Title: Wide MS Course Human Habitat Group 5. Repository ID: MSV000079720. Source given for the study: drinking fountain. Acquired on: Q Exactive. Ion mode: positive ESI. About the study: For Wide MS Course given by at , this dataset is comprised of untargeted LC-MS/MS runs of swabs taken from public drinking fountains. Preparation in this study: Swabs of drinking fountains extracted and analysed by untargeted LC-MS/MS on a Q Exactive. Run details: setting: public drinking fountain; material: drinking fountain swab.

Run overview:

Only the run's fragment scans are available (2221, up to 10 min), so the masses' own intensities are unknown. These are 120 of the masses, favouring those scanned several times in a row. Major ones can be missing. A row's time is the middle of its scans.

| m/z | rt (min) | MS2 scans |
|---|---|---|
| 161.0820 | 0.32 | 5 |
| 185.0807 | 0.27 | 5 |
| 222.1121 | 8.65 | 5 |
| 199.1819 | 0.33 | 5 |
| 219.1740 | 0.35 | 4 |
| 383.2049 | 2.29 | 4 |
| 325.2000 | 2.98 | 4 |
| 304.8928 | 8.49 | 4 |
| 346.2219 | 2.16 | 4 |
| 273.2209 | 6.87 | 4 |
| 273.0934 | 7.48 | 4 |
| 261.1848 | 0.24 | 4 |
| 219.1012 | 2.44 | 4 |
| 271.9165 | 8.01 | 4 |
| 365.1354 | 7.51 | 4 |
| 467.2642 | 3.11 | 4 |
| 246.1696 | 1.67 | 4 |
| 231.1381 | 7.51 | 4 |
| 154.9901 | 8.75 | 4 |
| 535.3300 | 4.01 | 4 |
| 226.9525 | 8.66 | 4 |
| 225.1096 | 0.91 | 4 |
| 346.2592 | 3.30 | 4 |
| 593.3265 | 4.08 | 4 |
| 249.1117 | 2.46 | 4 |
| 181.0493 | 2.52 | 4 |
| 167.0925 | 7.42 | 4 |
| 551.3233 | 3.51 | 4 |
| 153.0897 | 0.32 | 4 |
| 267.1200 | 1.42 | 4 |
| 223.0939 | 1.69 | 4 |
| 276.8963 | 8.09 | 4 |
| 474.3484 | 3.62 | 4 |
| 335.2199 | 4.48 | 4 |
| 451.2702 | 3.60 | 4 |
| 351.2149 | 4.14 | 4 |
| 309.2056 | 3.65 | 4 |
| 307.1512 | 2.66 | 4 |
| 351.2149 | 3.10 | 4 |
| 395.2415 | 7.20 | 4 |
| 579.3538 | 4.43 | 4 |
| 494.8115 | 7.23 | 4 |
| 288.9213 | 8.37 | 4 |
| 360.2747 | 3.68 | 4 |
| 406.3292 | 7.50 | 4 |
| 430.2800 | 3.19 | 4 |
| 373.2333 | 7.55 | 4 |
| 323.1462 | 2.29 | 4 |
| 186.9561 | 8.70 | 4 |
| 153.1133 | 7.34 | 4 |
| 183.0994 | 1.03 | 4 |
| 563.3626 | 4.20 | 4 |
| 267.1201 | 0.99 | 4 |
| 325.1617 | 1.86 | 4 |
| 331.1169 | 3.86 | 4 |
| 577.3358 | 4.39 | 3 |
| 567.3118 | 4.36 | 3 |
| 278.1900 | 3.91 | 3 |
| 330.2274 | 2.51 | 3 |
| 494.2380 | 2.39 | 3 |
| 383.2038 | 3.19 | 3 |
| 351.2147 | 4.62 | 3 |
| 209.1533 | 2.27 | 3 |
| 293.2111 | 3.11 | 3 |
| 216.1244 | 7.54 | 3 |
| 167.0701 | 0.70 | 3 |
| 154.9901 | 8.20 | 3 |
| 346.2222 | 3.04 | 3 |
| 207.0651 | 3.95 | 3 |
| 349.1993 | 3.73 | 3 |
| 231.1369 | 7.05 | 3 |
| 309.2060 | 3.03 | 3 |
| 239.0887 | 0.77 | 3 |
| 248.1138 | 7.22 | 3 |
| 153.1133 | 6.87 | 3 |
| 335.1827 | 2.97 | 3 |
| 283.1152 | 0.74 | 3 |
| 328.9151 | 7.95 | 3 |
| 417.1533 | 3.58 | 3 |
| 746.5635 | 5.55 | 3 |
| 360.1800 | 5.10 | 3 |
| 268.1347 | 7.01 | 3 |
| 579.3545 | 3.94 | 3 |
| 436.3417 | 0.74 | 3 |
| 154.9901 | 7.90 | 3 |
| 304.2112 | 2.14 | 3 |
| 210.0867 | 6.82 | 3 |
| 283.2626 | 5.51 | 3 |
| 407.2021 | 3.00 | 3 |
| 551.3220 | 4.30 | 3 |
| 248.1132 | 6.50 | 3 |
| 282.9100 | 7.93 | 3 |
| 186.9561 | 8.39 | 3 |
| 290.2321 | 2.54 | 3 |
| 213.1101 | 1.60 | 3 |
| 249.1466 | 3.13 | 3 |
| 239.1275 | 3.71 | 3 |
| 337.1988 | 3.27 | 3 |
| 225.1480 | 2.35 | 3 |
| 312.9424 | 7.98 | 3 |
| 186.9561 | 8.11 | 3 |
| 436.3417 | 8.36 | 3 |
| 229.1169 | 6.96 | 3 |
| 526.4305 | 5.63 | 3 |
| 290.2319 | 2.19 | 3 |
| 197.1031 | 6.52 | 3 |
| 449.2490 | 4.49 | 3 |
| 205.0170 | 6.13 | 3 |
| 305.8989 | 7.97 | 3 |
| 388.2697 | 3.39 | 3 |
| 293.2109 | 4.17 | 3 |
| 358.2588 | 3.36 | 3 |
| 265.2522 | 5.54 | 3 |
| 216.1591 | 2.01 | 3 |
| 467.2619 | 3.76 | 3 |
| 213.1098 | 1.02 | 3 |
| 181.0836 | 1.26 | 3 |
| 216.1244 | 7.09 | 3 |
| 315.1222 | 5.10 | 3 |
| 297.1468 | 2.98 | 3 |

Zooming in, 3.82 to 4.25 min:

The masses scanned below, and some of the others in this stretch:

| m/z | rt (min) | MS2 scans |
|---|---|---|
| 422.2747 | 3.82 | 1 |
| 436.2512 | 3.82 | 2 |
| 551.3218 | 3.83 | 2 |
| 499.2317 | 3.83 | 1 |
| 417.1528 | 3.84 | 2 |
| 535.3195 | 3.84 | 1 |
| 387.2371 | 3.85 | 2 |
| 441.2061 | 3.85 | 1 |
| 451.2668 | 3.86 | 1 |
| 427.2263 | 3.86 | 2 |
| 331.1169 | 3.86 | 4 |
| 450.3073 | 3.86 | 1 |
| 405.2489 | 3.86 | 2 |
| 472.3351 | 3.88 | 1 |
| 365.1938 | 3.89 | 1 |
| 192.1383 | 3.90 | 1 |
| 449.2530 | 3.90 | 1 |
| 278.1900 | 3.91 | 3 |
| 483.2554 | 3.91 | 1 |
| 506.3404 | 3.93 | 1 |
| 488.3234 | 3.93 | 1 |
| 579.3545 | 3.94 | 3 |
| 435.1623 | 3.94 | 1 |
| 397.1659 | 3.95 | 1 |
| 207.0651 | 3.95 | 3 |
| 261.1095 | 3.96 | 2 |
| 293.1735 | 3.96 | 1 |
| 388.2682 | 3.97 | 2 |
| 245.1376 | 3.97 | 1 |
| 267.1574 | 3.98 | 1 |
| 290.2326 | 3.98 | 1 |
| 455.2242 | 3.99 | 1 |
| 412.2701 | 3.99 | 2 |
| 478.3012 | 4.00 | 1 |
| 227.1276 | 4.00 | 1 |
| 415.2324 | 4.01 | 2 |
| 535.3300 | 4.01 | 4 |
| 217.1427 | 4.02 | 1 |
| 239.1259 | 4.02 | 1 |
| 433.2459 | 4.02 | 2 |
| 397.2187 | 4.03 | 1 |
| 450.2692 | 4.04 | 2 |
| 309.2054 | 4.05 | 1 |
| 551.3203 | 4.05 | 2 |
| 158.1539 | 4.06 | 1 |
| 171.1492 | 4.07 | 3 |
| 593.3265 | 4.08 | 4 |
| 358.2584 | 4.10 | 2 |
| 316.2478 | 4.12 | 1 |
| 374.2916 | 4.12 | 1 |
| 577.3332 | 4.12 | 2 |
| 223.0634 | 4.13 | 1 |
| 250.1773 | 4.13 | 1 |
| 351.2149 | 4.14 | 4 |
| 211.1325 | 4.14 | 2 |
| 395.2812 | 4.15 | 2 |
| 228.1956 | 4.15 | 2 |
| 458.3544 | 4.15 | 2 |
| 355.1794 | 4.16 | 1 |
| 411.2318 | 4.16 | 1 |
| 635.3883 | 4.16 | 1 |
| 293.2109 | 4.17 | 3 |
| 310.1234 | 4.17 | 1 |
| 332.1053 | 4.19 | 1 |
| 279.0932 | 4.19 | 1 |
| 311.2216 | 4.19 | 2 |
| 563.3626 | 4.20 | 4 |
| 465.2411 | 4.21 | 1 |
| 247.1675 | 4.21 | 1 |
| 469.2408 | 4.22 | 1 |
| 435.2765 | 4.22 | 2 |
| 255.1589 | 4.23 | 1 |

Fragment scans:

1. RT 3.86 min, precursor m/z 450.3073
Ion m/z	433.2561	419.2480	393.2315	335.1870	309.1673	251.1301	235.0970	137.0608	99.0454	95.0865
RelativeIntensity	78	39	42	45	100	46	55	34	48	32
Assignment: Small ions: 95.0865 C7H11+. No formula scored well. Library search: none.

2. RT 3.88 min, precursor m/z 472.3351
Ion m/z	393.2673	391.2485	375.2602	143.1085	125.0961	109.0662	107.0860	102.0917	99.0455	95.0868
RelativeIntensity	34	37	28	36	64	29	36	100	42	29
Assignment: Small ions: 107.0860 C8H11+, 102.0917 C5H12NO+. No formula scored well. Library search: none.

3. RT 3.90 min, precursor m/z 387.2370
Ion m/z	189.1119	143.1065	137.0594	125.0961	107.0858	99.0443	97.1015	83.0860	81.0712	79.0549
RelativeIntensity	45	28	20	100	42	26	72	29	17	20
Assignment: Ion formula C20H35O7+; adduct and structure open.
Fragment ions: 189.1119 = C9H17O4+ (loss of C11H18O3); 143.1065 = C8H15O2+; 137.0594 = C8H9O2+; 107.0858 = C8H11+; 99.0443 = C5H7O2+; 97.1015 = C7H13+; 83.0860 = C6H11+; 79.0549 = C6H7+

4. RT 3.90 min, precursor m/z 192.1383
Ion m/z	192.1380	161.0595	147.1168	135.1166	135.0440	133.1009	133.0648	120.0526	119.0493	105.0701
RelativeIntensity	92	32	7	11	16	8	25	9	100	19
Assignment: Ion formula C12H18NO+; adduct and structure open.
Fragment ions: 192.1380 = C12H18NO+ (precursor); 147.1168 = C11H15+ (loss of CH3NO); 135.1166 = C10H15+ (loss of C2H3NO); 133.1009 = C10H13+ (loss of C2H5NO); 133.0648 = C9H9O+ (loss of C3H9N); 119.0493 = C8H7O+ (loss of C4H11N); 105.0701 = C8H9+ (loss of C4H9NO)

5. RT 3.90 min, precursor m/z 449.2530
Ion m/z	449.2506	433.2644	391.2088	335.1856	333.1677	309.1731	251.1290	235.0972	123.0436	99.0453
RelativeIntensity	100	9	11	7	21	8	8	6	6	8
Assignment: No formula scored well. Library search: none.

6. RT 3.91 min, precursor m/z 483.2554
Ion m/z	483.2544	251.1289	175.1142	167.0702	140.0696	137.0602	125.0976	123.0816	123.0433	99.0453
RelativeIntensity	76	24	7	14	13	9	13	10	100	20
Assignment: No formula scored well. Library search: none.

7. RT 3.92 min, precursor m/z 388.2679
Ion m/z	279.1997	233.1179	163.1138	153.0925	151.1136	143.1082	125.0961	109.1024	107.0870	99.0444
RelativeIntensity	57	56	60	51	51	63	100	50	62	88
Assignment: Ion formula probably C20H38NO6+.

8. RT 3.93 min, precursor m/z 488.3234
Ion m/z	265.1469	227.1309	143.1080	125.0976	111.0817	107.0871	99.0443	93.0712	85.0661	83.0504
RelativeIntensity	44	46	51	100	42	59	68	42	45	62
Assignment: Small ions: 99.0443 C5H7O2+. No formula scored well. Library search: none.

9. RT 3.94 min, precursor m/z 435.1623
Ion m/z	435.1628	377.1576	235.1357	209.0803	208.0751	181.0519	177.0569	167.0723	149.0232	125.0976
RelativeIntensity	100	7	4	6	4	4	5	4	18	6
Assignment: No formula scored well. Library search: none.

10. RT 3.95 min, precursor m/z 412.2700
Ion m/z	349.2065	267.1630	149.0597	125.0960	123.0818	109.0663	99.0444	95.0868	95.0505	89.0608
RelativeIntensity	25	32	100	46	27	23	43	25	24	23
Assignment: Small ions: 99.0444 C5H7O2+. No formula scored well. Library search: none.

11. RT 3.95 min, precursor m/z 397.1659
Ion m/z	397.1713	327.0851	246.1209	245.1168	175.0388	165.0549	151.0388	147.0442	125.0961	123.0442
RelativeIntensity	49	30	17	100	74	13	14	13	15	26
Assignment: Ion formula probably C23H25O6+.
Fragment ions: 245.1168 = C15H17O3+ (loss of C8H8O3); 175.0388 = C10H7O3+; 165.0549 = C9H9O3+; 151.0388 = C8H7O3+; 147.0442 = C9H7O2+; 123.0442 = C7H7O2+

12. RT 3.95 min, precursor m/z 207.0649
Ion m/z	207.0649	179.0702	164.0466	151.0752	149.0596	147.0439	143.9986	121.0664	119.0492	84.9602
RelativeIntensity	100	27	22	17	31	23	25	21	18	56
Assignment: Ion formula probably C11H11O4+.
Fragment ions: 207.0649 = C11H11O4+ (precursor); 179.0702 = C10H11O3+ (loss of CO); 164.0466 = C9H8O3+•; 151.0752 = C9H11O2+ (loss of C2O2); 149.0596 = C9H9O2+ (loss of C2H2O2); 147.0439 = C9H7O2+ (loss of C2H4O2); 119.0492 = C8H7O+ (loss of C3H4O3)

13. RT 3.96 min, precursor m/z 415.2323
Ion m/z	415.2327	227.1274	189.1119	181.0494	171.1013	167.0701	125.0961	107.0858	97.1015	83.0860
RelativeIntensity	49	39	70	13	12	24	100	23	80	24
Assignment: Ion formula C21H35O8+; adduct and structure open.
Fragment ions: 415.2327 = C21H35O8+ (precursor); 227.1274 = C12H19O4+ (loss of C9H16O4); 189.1119 = C9H17O4+; 181.0494 = C9H9O4+; 171.1013 = C9H15O3+; 167.0701 = C9H11O3+; 107.0858 = C8H11+; 97.1015 = C7H13+; 83.0860 = C6H11+

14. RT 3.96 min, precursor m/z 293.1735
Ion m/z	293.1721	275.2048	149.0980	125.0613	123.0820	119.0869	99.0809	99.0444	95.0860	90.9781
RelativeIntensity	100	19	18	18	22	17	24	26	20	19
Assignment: Small ions: 99.0809 C6H11O+, 99.0444 C5H7O2+, 95.0860 C7H11+. No formula scored well. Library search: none.

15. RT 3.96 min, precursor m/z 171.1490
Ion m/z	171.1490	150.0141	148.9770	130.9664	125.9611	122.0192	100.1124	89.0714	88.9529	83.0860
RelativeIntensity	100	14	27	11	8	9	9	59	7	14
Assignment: Likely formula C9H18N2O ([M+H]+, ion C9H19N2O+).
Structure candidates for C9H18N2O [M+H]+, most likely first: 1-Cyclohexyl-3-ethylurea, CCNC(=O)NC1CCCCC1 (0.13); other (0.87)
Fragment ions: 171.1490 = C9H19N2O+ (precursor); 100.1124 = C6H14N+ (loss of C3H5NO); 89.0714 = C3H9N2O+ (loss of C6H10); 83.0860 = C6H11+ (loss of C3H8N2O)

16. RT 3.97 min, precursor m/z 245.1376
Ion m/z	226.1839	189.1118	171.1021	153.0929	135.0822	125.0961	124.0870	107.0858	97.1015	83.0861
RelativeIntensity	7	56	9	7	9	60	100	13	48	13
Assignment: Ion formula probably C12H21O5+.
Fragment ions: 189.1118 = C9H17O4+ (loss of C3H4O); 171.1021 = C9H15O3+ (loss of C3H6O2); 107.0858 = C8H11+ (loss of C4H10O5); 97.1015 = C7H13+ (loss of C5H8O5); 83.0861 = C6H11+ (loss of C6H10O5)

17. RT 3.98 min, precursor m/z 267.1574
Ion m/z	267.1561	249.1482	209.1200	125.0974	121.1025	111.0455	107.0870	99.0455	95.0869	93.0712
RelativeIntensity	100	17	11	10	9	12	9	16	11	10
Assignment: Precursor loses H2O to 249.1482. No formula scored well. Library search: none.

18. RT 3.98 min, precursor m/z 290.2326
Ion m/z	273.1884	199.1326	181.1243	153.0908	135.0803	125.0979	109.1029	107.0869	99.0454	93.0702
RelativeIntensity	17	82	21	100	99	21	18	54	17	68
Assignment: Ranked ion formulas (unconfirmed): C15H32NO4+, score 0.26. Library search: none.

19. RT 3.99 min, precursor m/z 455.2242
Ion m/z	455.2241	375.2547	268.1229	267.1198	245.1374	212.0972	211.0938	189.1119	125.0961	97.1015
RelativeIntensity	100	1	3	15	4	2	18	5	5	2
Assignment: Ion formula probably C21H36NaO9+.
Fragment ions: 455.2241 = C21H36NaO9+ (precursor); 267.1198 = C12H20NaO5+ (loss of C9H16O4); 245.1374 = C10H22NaO5+; 211.0938 = C9H16NaO4+; 189.1119 = C9H17O4+; 97.1015 = C7H13+

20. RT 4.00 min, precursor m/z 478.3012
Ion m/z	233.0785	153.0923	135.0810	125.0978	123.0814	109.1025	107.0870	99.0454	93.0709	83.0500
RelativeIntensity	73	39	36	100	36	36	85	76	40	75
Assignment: Ion formula C23H44NO9+; adduct and structure open. A better scan would help confirm this.

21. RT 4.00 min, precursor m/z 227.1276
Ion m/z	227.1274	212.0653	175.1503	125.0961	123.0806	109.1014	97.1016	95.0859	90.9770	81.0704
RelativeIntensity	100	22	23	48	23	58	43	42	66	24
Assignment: Ion formula C12H19O4+; adduct and structure open. Possibly formed in the source.
Fragment ions: 227.1274 = C12H19O4+ (precursor); 109.1014 = C8H13+ (loss of C4H6O4); 97.1016 = C7H13+ (loss of C5H6O4); 95.0859 = C7H11+ (loss of C5H8O4); 81.0704 = C6H9+ (loss of C6H10O4)

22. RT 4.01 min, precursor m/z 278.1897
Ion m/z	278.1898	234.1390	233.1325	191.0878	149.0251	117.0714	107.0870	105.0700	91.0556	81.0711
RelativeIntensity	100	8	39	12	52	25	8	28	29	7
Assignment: Ion formula C20H24N+; adduct and structure open. A better scan would help confirm this.

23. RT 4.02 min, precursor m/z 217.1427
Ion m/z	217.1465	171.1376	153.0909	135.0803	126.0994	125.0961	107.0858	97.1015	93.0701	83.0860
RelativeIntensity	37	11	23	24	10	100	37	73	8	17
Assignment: Tentatively azelaic acid monoethyl ester, CCOC(=O)CCCCCCCC(=O)O (C11H20O4, [M+H]+).
Structure candidates for C11H20O4 [M+H]+, most likely first: azelaic acid monoethyl ester, CCOC(=O)CCCCCCCC(=O)O (0.55); Undecanedioic acid, O=C(O)CCCCCCCCCC(=O)O (0.03); other (0.42)
Fragment ions: 171.1376 = C10H19O2+ (loss of CH2O2); 153.0909 = C9H13O2+; 135.0803 = C9H11O+; 107.0858 = C8H11+; 97.1015 = C7H13+ (loss of C4H8O4); 93.0701 = C7H9+; 83.0860 = C6H11+ (loss of C5H10O4)

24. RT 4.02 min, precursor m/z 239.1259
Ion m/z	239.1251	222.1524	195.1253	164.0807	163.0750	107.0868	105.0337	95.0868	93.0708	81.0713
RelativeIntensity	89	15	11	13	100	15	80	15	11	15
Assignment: Ion formula C11H20NaO4+; adduct and structure open. This ion alone may not settle the call.

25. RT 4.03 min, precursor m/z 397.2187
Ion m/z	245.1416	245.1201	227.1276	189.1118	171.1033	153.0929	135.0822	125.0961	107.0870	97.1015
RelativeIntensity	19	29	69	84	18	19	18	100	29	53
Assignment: Small ions: 97.1015 C7H13+. No formula scored well. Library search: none.

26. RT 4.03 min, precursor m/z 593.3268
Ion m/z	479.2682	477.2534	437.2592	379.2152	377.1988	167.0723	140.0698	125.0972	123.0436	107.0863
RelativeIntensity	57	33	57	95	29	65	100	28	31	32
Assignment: Small ions: 107.0863 C8H11+. No formula scored well. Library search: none.

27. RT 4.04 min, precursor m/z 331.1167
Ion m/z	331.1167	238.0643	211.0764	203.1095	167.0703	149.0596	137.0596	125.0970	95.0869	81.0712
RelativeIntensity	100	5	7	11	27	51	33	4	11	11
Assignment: Likely formula C18H18O6 ([M+H]+, ion C18H19O6+). A better scan would help confirm this.
Fragment ions: 331.1167 = C18H19O6+ (precursor); 211.0764 = C14H11O2+ (loss of C4H8O4); 167.0703 = C9H11O3+ (loss of C9H8O3); 149.0596 = C9H9O2+ (loss of C9H10O4); 137.0596 = C8H9O2+ (loss of C10H10O4)

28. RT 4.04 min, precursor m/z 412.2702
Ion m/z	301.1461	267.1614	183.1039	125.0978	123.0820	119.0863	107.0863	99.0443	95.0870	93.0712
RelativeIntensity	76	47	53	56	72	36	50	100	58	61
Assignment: Small ions: 119.0863 C9H11+, 107.0863 C8H11+, 99.0443 C5H7O2+. No formula scored well. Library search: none.

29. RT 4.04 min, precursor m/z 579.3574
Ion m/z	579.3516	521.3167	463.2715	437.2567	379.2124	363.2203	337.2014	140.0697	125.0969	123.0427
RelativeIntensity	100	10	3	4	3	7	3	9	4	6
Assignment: No formula scored well. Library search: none.

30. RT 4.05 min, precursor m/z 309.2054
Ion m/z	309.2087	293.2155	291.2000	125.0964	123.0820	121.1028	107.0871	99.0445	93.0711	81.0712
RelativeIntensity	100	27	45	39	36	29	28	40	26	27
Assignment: Small ions: 99.0445 C5H7O2+. No formula scored well. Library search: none.

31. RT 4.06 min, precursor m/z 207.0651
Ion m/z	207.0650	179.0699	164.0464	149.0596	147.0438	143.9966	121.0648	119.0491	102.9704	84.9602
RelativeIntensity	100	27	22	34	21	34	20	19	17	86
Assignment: Ion formula probably C11H11O4+.

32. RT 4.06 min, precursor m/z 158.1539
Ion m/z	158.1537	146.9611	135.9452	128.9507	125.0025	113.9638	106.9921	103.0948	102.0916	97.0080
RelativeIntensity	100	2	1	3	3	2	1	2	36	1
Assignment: Likely formula C9H19NO ([M+H]+, ion C9H20NO+).
Fragment ions: 158.1537 = C9H20NO+ (precursor); 102.0916 = C5H12NO+ (loss of C4H8)

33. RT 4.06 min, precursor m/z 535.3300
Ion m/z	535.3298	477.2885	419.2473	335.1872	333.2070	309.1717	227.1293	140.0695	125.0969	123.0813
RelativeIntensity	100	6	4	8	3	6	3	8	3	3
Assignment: No formula scored well. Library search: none.

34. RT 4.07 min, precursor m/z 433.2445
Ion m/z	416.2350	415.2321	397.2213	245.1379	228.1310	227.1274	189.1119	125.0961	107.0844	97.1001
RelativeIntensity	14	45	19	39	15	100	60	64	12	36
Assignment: Reads as magnesium adduct ion (MgC18H39N3O5S+).

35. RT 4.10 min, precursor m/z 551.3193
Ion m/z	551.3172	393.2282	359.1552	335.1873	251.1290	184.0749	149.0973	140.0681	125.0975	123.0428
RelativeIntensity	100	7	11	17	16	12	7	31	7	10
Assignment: No formula scored well. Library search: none.

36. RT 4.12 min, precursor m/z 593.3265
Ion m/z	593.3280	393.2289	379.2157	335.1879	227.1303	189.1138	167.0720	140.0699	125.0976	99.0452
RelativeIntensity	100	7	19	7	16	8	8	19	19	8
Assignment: No formula scored well. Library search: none.

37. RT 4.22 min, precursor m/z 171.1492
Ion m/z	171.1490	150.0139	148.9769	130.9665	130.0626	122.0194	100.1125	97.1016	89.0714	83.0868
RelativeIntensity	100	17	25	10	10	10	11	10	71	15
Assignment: Likely formula C9H18N2O ([M+H]+, ion C9H19N2O+).

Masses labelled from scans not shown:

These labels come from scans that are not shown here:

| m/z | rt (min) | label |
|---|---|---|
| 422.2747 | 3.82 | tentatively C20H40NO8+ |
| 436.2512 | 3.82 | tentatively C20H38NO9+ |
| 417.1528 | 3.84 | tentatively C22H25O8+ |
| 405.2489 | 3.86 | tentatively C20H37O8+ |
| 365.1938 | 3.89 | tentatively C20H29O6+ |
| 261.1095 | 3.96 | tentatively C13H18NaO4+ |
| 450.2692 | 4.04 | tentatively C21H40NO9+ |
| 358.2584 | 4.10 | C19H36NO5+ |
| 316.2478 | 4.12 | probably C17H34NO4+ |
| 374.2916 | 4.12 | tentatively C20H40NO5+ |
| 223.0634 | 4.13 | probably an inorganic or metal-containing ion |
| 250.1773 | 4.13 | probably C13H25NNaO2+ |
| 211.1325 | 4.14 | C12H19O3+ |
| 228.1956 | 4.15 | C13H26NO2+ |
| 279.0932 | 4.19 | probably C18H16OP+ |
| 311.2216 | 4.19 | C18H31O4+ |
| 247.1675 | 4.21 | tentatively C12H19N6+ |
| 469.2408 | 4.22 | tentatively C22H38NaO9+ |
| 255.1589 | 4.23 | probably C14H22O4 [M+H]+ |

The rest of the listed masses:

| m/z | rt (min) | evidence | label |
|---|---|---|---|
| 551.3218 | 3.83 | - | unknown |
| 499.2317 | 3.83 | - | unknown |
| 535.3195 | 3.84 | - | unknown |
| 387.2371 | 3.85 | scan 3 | C20H35O7+ |
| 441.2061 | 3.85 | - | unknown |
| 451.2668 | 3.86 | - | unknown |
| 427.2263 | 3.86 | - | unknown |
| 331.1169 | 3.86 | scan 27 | probably C18H18O6 [M+H]+ |
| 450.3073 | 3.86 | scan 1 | unknown |
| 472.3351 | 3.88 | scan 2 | unknown |
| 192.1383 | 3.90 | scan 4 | C12H18NO+ |
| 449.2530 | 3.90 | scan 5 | unknown |
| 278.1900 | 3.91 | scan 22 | probably C20H24N+ |
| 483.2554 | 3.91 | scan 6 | unknown |
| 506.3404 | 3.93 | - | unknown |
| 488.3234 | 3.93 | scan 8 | unknown |
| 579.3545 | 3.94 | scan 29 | unknown |
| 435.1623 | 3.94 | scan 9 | unknown |
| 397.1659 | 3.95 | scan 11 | tentatively C23H25O6+ |
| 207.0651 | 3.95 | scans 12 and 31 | tentatively C11H11O4+ |
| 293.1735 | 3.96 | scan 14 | unknown |
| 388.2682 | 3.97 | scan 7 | tentatively C20H38NO6+ |
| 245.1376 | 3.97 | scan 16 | tentatively C12H21O5+ |
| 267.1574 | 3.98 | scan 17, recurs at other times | unknown (perhaps background, or a peak's tail) |
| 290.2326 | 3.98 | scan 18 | unknown |
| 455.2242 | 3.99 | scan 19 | tentatively C21H36NaO9+ |
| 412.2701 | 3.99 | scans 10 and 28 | unknown |
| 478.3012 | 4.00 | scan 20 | probably C23H44NO9+ |
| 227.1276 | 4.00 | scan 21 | C12H19O4+ |
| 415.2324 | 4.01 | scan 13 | C21H35O8+ |
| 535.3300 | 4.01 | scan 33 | unknown |
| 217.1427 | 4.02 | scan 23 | tentatively azelaic acid monoethyl ester, C11H20O4 [M+H]+ |
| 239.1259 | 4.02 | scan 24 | probably C11H20NaO4+ |
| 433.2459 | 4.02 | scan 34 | probably a magnesium adduct ion |
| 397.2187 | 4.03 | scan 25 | unknown |
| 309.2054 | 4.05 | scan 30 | unknown |
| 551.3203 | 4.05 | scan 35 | unknown |
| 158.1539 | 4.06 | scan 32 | probably C9H19NO [M+H]+ |
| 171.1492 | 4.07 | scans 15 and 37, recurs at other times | probably C9H18N2O [M+H]+ (perhaps background, or a peak's tail) |
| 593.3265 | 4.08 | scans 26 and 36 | unknown |
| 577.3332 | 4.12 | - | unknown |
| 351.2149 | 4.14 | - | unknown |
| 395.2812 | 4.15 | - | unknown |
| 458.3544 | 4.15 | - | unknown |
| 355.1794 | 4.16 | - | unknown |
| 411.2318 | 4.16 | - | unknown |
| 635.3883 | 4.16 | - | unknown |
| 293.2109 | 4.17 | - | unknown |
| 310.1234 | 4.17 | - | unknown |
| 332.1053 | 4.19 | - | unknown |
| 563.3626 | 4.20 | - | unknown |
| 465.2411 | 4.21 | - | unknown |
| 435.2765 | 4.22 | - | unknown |